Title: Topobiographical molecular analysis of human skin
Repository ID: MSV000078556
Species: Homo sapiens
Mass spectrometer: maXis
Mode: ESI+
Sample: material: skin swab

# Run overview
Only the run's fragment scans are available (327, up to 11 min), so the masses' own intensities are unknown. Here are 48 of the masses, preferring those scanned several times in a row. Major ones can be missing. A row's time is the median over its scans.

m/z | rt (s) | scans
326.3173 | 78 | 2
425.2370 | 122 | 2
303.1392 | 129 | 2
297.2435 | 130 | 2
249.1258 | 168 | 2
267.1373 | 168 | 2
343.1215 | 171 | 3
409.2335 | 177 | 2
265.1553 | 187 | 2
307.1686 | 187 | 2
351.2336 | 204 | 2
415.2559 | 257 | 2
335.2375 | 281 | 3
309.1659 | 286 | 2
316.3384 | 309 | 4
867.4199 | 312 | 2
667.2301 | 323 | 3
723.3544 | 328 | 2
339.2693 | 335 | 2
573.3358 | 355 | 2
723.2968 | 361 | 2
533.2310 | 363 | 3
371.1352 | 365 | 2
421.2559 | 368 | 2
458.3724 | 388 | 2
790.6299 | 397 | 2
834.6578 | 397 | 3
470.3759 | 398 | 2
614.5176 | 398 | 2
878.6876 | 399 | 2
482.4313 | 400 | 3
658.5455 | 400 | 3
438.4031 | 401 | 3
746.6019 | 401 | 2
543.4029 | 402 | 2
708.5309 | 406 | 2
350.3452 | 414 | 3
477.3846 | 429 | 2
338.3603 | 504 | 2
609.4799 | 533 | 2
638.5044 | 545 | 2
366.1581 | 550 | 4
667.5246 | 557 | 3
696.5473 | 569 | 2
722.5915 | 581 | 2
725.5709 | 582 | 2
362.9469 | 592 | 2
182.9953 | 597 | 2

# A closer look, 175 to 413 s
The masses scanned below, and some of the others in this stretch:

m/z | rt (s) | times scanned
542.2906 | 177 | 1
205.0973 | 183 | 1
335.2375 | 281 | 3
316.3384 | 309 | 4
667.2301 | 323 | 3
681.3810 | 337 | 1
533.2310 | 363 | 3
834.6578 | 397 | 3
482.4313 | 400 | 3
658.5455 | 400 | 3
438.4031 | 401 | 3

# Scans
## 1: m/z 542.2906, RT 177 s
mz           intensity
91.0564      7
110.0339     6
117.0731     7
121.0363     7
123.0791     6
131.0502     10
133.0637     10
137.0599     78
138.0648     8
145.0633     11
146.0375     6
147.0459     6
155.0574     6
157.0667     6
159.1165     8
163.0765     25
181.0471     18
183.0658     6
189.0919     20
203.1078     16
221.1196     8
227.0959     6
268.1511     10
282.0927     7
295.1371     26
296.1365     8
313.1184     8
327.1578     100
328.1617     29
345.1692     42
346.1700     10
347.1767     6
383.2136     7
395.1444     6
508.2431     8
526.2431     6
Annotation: Best ion formula, uncertain: C27H44NO10+. This spectrum alone may not be enough to confirm it.

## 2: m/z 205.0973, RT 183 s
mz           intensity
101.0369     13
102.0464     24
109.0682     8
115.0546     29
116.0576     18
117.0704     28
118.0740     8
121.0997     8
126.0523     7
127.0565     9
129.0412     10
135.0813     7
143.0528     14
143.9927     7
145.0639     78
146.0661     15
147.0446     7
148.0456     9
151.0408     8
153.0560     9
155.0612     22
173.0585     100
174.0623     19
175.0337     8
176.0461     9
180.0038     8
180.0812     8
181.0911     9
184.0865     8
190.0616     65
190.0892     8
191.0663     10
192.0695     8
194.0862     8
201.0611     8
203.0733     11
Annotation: Composition C11H13N2O2+; not identified further.

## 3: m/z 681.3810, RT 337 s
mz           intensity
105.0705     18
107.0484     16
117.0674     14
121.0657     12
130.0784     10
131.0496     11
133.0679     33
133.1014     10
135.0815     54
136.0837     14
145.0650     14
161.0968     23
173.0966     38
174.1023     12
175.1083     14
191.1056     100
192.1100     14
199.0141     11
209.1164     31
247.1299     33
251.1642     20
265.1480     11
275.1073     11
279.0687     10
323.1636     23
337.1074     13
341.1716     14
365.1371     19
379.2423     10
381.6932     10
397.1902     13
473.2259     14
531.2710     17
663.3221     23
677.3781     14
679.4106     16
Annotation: Best ion formula, uncertain: C43H53O7+. Confidence 0.58.
Annotated peaks:
531.2710 C33H39O6+ (C10H14O lost)
473.2259 C30H33O5+
365.1371 C22H21O5+
341.1716 C21H25O4+
337.1074 C20H17O5+
323.1636 C21H23O3+
275.1073 C19H15O2+
251.1642 C15H23O3+
247.1299 C15H19O3+
209.1164 C12H17O3+
191.1056 C12H15O2+
173.0966 C12H13O+
161.0968 C11H13O+
145.0650 C10H9O+
135.0815 C9H11O+
133.1014 C10H13+
131.0496 C9H7O+
121.0657 C8H9O+
117.0674 C9H9+
107.0484 C7H7O+
105.0705 C8H9+
Ranked candidates for C43H52O7 [M+H]+:
CCC(CC)(Oc1ccc(C(C)(C)c2ccc(OCC3CO3)cc2)cc1)C(O)COc1ccc(C(C)(C)c2ccc(OCC3CO3)cc2)cc1 (5%)
CC(C)(CCCCc1ccc(OCC(O)COc2ccc(C(C)(C)c3ccc(OCC4CO4)cc3)cc2)cc1)c1ccc(OCC2CO2)cc1 (4%)
CC(C)(c1ccc(OCCCCCC(O)COc2ccc(C(C)(C)c3ccc(OCC4CO4)cc3)cc2)cc1)c1ccc(OCC2CO2)cc1 (4%)
something else (87%)

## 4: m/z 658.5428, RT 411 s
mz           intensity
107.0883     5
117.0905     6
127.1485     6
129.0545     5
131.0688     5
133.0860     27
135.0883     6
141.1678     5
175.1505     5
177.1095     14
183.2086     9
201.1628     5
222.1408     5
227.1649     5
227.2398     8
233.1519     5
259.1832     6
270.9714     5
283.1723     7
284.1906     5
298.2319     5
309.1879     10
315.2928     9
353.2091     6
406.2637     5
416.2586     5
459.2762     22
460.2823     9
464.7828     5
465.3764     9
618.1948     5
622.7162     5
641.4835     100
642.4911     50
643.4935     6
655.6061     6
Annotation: Best ion formula, uncertain: C41H72NO5+.

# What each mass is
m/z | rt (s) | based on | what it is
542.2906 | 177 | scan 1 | tentatively C27H44NO10+
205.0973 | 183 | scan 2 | probably C11H13N2O2+
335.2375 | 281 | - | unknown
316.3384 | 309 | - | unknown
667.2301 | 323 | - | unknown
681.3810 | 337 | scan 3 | tentatively C43H53O7+
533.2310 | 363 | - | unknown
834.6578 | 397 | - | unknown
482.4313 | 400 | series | probably an ethoxylated polymer, in a series with steps of C2H4O
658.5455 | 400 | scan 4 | tentatively C41H72NO5+, in a PEG-type series, so probably a contaminant
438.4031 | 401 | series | probably an ethoxylated polymer, in a series with steps of C2H4O